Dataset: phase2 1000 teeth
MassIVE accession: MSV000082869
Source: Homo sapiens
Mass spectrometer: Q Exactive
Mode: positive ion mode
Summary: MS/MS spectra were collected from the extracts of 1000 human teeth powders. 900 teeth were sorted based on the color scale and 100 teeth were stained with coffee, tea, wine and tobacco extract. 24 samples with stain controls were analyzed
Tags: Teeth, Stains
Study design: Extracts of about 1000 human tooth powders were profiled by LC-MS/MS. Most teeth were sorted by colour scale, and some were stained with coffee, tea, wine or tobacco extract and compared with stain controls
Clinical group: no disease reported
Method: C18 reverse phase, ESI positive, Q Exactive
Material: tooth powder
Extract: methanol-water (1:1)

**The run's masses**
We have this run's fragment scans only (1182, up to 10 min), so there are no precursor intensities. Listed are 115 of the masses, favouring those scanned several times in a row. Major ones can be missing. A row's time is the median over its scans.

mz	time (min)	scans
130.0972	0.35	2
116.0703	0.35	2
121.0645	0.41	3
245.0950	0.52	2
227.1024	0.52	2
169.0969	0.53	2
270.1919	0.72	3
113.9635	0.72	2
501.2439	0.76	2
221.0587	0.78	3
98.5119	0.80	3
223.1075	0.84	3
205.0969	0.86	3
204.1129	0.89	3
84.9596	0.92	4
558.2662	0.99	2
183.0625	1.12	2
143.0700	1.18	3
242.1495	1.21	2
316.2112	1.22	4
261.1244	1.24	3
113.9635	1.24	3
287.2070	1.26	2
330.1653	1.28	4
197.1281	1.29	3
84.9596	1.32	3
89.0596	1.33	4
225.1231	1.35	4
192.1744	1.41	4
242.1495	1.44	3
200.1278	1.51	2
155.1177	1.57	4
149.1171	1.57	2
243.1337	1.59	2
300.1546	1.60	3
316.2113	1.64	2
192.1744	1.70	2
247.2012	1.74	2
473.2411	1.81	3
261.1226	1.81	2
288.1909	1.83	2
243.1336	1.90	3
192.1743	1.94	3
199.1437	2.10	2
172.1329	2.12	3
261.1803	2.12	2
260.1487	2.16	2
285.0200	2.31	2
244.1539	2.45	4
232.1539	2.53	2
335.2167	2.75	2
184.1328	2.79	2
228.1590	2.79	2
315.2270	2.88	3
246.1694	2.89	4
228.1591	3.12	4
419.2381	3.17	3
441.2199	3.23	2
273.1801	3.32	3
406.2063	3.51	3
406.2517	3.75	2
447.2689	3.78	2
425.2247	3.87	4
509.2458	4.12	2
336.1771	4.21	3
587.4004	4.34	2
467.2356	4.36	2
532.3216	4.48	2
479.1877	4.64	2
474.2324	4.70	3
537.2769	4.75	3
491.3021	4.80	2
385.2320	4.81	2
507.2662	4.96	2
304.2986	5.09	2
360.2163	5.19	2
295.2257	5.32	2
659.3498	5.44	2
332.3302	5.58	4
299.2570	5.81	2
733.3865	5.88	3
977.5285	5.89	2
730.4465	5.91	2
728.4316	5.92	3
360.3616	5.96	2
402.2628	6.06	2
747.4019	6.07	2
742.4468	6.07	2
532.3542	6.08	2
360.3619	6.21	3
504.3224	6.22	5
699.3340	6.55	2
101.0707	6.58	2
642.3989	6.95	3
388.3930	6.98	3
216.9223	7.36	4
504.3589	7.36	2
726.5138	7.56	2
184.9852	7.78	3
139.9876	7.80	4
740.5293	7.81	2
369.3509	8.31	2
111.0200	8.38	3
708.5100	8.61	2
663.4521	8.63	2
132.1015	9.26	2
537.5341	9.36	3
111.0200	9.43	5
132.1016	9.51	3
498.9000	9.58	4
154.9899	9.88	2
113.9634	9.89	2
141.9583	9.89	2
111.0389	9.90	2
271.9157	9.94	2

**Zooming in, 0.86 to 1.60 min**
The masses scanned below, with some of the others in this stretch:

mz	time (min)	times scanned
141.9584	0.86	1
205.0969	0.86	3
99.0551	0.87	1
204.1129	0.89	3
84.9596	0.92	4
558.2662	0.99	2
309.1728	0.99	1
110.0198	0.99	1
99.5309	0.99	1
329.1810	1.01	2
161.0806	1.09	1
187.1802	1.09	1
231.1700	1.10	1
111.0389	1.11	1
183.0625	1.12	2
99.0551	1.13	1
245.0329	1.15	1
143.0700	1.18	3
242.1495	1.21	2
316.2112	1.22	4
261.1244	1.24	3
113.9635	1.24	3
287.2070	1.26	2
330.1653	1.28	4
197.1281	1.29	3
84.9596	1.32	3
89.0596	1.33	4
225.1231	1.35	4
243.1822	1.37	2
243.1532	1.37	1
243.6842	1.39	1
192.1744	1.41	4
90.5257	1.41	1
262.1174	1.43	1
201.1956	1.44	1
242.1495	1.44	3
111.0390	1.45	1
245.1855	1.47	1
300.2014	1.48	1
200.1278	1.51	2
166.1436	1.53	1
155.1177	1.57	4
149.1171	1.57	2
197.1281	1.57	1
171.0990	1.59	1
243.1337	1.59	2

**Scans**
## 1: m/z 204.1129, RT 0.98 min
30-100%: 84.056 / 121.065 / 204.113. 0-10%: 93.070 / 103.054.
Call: Ion C11H14N3O+, likely [M+H]+ of C11H13N3O; structure open. (p = 0.78).
Assigned peaks:
  84.056: C3H6N3+
  121.065: C8H9O+
  204.113: precursor

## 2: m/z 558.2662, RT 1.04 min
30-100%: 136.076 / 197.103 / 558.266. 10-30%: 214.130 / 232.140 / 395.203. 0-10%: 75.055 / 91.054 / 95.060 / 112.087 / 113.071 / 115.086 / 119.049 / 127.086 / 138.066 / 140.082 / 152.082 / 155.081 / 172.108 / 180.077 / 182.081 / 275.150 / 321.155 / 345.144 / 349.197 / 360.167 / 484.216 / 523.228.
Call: Ion C26H36N7O7+, likely [M+H]+ of C26H35N7O7; structure open. (p = 1.00).
Assigned peaks:
  75.055: C2H7N2O+
  112.087: C5H10N3+
  113.071: C5H9N2O+
  115.086: C5H11N2O+
  127.086: C6H11N2O+
  136.076: C8H10NO+
  138.066: C6H8N3O+
  140.082: C6H10N3O+
  152.082: C7H10N3O+
  155.081: C7H11N2O2+
  172.108: C7H14N3O2+
  180.077: C8H10N3O2+
  182.081: C9H12NO3+
  197.103: C8H13N4O2+
  214.130: C8H16N5O2+
  232.140: C8H18N5O3+
  275.150: C14H19N4O2+
  321.155: C15H21N4O4+
  345.144: C18H21N2O5+
  360.167: C17H22N5O4+
  395.203: C17H27N6O5+
  558.266: precursor
Ranked candidates for C26H35N7O7 [M+H]+:
  N=C(N)NCCCC(NC(=O)CN)C(=O)NC(Cc1ccc(O)cc1)C(=O)NC(Cc1ccc(O)cc1)C(=O)O (in silico): 13%
  other: 87%

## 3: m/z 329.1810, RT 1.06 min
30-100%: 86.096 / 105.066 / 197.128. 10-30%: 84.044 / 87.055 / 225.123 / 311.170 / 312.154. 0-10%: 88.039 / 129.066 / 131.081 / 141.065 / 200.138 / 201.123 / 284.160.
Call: Ion C14H25N4O5+, likely [M+H]+ of C14H24N4O5; structure open. (p = 0.93).
Assigned peaks:
  84.044: C4H6NO+
  86.096: C5H12N+
  87.055: C3H7N2O+
  105.066: C3H9N2O2+
  129.066: C5H9N2O2+
  197.128: C10H17N2O2+
  225.123: C11H17N2O3+
  284.160: C13H22N3O4+
  311.170: C14H23N4O4+
  312.154: C14H22N3O5+
Ranked candidates for C14H24N4O5 [M+H]+:
  CC(C)CC(NC(=O)C1CCC(=O)N1)C(=O)NC(CO)C(N)=O (in silico): 19%
  other: 81%

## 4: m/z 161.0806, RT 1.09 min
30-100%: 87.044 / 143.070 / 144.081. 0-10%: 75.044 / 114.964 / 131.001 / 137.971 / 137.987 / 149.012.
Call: Neutral losses: H2O to 143.070. By mass alone: 143.070 C7H11O3+, 87.044 C4H7O2+. No confident formula. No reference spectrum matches.

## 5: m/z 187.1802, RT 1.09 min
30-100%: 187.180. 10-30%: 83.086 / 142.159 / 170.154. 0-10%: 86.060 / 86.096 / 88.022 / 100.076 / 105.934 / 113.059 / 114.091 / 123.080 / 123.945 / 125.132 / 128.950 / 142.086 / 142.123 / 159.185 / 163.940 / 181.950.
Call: Composition C10H23N2O+; not identified further. (p = 1.00).
Assigned peaks:
  83.086: C6H11+
  86.060: C4H8NO+
  86.096: C5H12N+
  100.076: C5H10NO+
  114.091: C6H12NO+
  125.132: C9H17+
  142.123: C8H16NO+
  142.159: C9H20N+
  159.185: C9H23N2+
  170.154: C10H20NO+
  187.180: precursor

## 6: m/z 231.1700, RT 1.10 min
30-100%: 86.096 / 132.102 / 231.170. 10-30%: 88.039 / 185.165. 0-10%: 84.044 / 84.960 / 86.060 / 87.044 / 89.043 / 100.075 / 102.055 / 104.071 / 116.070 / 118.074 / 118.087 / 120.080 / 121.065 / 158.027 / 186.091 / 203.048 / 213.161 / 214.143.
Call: Ion C11H23N2O3+, likely [M+H]+ of C11H22N2O3; structure open. (p = 0.95).
Assigned peaks:
  86.096: C5H12N+
  88.039: C3H6NO2+
  104.071: C4H10NO2+
  132.102: C6H14NO2+
  185.165: C10H21N2O+
  214.143: C11H20NO3+
  231.170: precursor
Ranked candidates for C11H22N2O3 [M+H]+:
  Valylleucine, CC(C)CC(NC(=O)C(N)C(C)C)C(=O)O: 6%
  ValylIsoleucine, CCC(C)C(NC(=O)C(N)C(C)C)C(=O)O: 6%
  other: 88%

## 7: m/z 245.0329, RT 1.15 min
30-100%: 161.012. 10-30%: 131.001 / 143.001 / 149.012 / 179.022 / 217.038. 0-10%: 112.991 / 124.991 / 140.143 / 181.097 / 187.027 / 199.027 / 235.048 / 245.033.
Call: Reads as metal adduct ion. (p = 0.72)

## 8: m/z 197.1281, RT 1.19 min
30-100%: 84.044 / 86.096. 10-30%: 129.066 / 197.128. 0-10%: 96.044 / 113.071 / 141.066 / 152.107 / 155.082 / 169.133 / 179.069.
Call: Composition C10H17N2O2+; not identified further. (p = 0.93). Class: Carboxylic acids and derivatives.
Assigned peaks:
  84.044: C4H6NO+
  86.096: C5H12N+
  113.071: C5H9N2O+
  129.066: C5H9N2O2+
  141.066: C6H9N2O2+
  152.107: C9H14NO+
  197.128: precursor

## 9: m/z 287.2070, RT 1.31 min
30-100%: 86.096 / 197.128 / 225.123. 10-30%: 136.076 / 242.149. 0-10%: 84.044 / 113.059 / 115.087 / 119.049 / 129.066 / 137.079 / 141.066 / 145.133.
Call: Neutral losses: C2H7N to 242.149. Formula candidates: C13H27N4O3+ 0.69. The first would be C13H26N4O3 as [M+H]+. If C13H27N4O3+: fragment formulas: 242.149 C11H20N3O3+, 197.128 C10H17N2O2+, 145.133 C7H17N2O+, 141.066 C6H9N2O2+, 136.076 C8H10NO+, 129.066 C5H9N2O2+, 113.059 C6H9O2+, 86.096 C5H12N+, 84.044 C4H6NO+. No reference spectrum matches.

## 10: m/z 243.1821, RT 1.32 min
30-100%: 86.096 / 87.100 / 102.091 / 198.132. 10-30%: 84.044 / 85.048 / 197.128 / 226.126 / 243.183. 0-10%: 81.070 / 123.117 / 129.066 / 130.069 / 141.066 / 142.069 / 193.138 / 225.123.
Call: By mass alone: 141.066 C6H9N2O2+, 129.066 C5H9N2O2+, 123.117 C9H15+, 102.091 C5H12NO+, 86.096 C5H12N+, 84.044 C4H6NO+. No confident formula. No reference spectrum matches.

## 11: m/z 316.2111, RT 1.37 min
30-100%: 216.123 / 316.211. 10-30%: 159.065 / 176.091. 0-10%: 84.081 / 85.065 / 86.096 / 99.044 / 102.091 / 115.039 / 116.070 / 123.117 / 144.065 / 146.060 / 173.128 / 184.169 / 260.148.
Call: Tentatively COC(=O)CCC(=O)OCCN1C(C)(C)CC(O)CC1(C)C (C16H29NO5, [M+H]+). (p = 0.65).
Assigned peaks:
  84.081: C5H10N+
  85.065: C5H9O+
  99.044: C5H7O2+
  102.091: C5H12NO+
  115.039: C5H7O3+
  116.070: C5H10NO2+
  123.117: C9H15+
  159.065: C7H11O4+
  176.091: C7H14NO4+
  216.123: C10H18NO4+
  316.211: precursor
Ranked candidates for C16H29NO5 [M+H]+:
  COC(=O)CCC(=O)OCCN1C(C)(C)CC(O)CC1(C)C: 65%
  C=C(CC(=O)OC)OOCCN1C(C)(C)CC(O)CC1(C)C: 6%
  COC(=O)CCC(=O)OCCN1C(C)(C)CCC(O)C1(C)C: 3%
  other: 26%

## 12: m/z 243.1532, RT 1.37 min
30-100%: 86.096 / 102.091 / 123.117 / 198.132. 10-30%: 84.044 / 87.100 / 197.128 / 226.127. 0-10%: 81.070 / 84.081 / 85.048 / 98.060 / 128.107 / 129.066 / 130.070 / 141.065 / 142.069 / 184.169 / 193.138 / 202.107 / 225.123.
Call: Composition C11H20N3O3+; not identified further. (p = 0.91) Class: Carboxylic acids and derivatives. The selected precursor is its M+1 isotope peak.

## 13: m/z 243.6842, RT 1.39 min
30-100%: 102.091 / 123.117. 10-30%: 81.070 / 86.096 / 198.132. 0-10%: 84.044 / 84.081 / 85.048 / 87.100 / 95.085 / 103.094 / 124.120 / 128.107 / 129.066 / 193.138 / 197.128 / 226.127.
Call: No confident formula. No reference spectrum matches.

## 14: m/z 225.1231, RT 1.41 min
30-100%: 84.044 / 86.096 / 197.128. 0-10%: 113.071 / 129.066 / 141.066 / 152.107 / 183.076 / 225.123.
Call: Composition C11H17N2O3+; not identified further. (p = 1.00). Class: Carboxylic acids and derivatives.
Assigned peaks:
  84.044: C4H6NO+
  86.096: C5H12N+
  129.066: C5H9N2O2+
  141.066: C6H9N2O2+
  183.076: C8H11N2O3+
  197.128: C10H17N2O2+
  225.123: precursor

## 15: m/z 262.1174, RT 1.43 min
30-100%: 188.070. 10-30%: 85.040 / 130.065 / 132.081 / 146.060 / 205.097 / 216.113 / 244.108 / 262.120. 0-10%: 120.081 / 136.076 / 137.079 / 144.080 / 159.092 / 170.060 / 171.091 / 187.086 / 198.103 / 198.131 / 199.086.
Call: Tentatively Glycyl-tryptophan, NCC(=O)NC(Cc1c[nH]c2ccccc12)C(=O)O or a related isomer (C13H15N3O3, [M+H]+). (p = 0.68). Class: Carboxylic acids and derivatives.
Assigned peaks:
  85.040: C3H5N2O+
  120.081: C8H10N+
  130.065: C9H8N+
  132.081: C9H10N+
  146.060: C9H8NO+
  159.092: C10H11N2+
  170.060: C11H8NO+
  171.091: C11H11N2+
  187.086: C11H11N2O+
  188.070: C11H10NO2+
  205.097: C11H13N2O2+
  216.113: C12H14N3O+
  244.108: C13H14N3O2+
  262.120: precursor

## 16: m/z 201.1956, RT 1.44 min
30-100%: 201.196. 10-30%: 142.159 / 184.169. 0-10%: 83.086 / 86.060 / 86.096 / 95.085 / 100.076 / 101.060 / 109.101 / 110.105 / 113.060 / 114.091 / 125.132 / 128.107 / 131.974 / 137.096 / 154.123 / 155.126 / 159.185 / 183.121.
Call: Ion C11H25N2O+, likely [M+H]+ of C11H24N2O; structure open. (p = 0.94).
Assigned peaks:
  83.086: C6H11+
  86.060: C4H8NO+
  86.096: C5H12N+
  95.085: C7H11+
  100.076: C5H10NO+
  109.101: C8H13+
  114.091: C6H12NO+
  125.132: C9H17+
  128.107: C7H14NO+
  142.159: C9H20N+
  159.185: C9H23N2+
  184.169: C11H22NO+
  201.196: precursor

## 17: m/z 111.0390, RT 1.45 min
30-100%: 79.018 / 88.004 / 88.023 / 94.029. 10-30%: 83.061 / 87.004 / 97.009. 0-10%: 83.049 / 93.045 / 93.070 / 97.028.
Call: No confident formula. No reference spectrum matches.

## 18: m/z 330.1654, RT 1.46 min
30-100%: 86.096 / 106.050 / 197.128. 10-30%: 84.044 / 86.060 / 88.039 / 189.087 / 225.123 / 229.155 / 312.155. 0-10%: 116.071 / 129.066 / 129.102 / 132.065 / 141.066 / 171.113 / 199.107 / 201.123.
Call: Composition C14H24N3O6+; not identified further. (p = 1.00). Class: Carboxylic acids and derivatives.
Assigned peaks:
  84.044: C4H6NO+
  86.060: C4H8NO+
  86.096: C5H12N+
  88.039: C3H6NO2+
  106.050: C3H8NO3+
  129.066: C5H9N2O2+
  141.066: C6H9N2O2+
  171.113: C8H15N2O2+
  189.087: C7H13N2O4+
  197.128: C10H17N2O2+
  201.123: C9H17N2O3+
  225.123: C11H17N2O3+
  229.155: C11H21N2O3+
  312.155: C14H22N3O5+
Ranked candidates:
  Glu-Leu-Ser, CC(C)CC(NC(=O)C(N)CCC(=O)O)C(=O)NC(CO)C(=O)O as [M+H-H2O]+: 12%
  CC(C)CC(NC(=O)C1CCC(=O)N1)C(=O)NC(CO)C(=O)O as [M+H]+ (in silico): 7%
  Glu-Ile-Ser, CCC(C)C(NC(=O)C(N)CCC(=O)O)C(=O)NC(CO)C(=O)O as [M+H-H2O]+: 4%
  other: 77%

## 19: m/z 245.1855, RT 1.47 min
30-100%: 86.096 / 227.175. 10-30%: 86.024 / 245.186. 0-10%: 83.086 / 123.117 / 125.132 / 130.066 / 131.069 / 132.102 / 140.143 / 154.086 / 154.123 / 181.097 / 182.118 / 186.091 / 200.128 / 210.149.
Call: Composition C12H25N2O3+; not identified further. (p = 0.98).
Assigned peaks:
  83.086: C6H11+
  86.024: C3H4NO2+
  86.096: C5H12N+
  123.117: C9H15+
  125.132: C9H17+
  140.143: C9H18N+
  210.149: C12H20NO2+
  227.175: C12H23N2O2+
  245.186: precursor

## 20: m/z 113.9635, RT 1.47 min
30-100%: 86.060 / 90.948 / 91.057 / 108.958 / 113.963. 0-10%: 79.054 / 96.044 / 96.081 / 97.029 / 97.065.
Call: No confident formula. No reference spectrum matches.

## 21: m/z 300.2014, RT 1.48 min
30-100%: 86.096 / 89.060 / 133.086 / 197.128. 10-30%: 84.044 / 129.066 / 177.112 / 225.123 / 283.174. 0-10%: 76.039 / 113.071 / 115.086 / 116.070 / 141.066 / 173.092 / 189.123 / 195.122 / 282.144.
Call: Composition C12H30NO7+; not identified further. (p = 1.00).
Assigned peaks:
  89.060: C4H9O2+
  133.086: C6H13O3+
  283.174: C12H27O7+

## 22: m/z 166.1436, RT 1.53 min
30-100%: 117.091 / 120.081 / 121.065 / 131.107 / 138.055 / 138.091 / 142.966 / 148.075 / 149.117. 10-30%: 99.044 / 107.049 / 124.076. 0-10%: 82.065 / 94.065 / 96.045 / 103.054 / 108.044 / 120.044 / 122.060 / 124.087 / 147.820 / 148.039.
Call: Best ion formula, uncertain: C7H20NO3+. This scan alone may not settle the call.

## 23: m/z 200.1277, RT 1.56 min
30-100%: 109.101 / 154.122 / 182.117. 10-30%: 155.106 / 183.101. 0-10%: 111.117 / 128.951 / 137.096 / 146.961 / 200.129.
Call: Ion C10H18NO3+, likely [M+H]+ of C10H17NO3; structure open. (p = 0.94).
Assigned peaks:
  109.101: C8H13+
  111.117: C8H15+
  137.096: C9H13O+
  154.122: C9H16NO+
  155.106: C9H15O2+
  182.117: C10H16NO2+
  183.101: C10H15O3+
  200.129: precursor

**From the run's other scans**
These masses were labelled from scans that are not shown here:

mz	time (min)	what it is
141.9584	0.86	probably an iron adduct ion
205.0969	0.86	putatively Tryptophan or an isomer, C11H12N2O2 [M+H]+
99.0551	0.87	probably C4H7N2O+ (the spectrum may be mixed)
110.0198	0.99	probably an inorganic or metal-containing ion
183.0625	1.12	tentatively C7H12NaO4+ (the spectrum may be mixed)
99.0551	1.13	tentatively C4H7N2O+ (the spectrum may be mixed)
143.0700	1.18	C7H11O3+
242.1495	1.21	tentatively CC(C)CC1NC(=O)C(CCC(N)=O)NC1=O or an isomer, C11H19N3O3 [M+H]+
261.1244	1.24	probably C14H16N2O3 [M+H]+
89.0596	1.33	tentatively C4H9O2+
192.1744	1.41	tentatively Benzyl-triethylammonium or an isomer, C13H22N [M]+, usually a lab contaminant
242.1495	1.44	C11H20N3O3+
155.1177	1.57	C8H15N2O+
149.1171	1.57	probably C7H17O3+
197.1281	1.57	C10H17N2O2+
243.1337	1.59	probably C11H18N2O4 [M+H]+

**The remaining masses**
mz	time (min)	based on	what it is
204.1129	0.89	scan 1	probably C11H13N3O [M+H]+
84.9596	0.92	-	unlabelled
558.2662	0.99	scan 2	probably C26H35N7O7 [M+H]+
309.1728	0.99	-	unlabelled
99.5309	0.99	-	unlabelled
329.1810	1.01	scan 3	probably C14H24N4O5 [M+H]+
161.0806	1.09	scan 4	unlabelled
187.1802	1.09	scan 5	C10H23N2O+
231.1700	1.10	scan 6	probably C11H22N2O3 [M+H]+
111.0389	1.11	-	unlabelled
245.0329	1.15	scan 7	probably a metal adduct ion
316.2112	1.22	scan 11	tentatively COC(=O)CCC(=O)OCCN1C(C)(C)CC(O)CC1(C)C, C16H29NO5 [M+H]+, usually a lab contaminant
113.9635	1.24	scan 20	unlabelled
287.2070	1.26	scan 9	unlabelled
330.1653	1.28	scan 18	C14H24N3O6+
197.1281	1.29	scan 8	C10H17N2O2+
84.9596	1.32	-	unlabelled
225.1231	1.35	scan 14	C11H17N2O3+
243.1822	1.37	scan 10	unlabelled
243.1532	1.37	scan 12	perhaps an isotope peak of C11H20N3O3+
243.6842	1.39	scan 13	unlabelled
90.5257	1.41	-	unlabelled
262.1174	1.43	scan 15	tentatively Glycyl-tryptophan or an isomer, C13H15N3O3 [M+H]+
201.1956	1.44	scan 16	probably C11H24N2O [M+H]+
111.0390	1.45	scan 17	unlabelled
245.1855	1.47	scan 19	C12H25N2O3+
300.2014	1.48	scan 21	C12H30NO7+
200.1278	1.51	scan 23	probably C10H17NO3 [M+H]+
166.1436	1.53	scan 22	tentatively C7H20NO3+
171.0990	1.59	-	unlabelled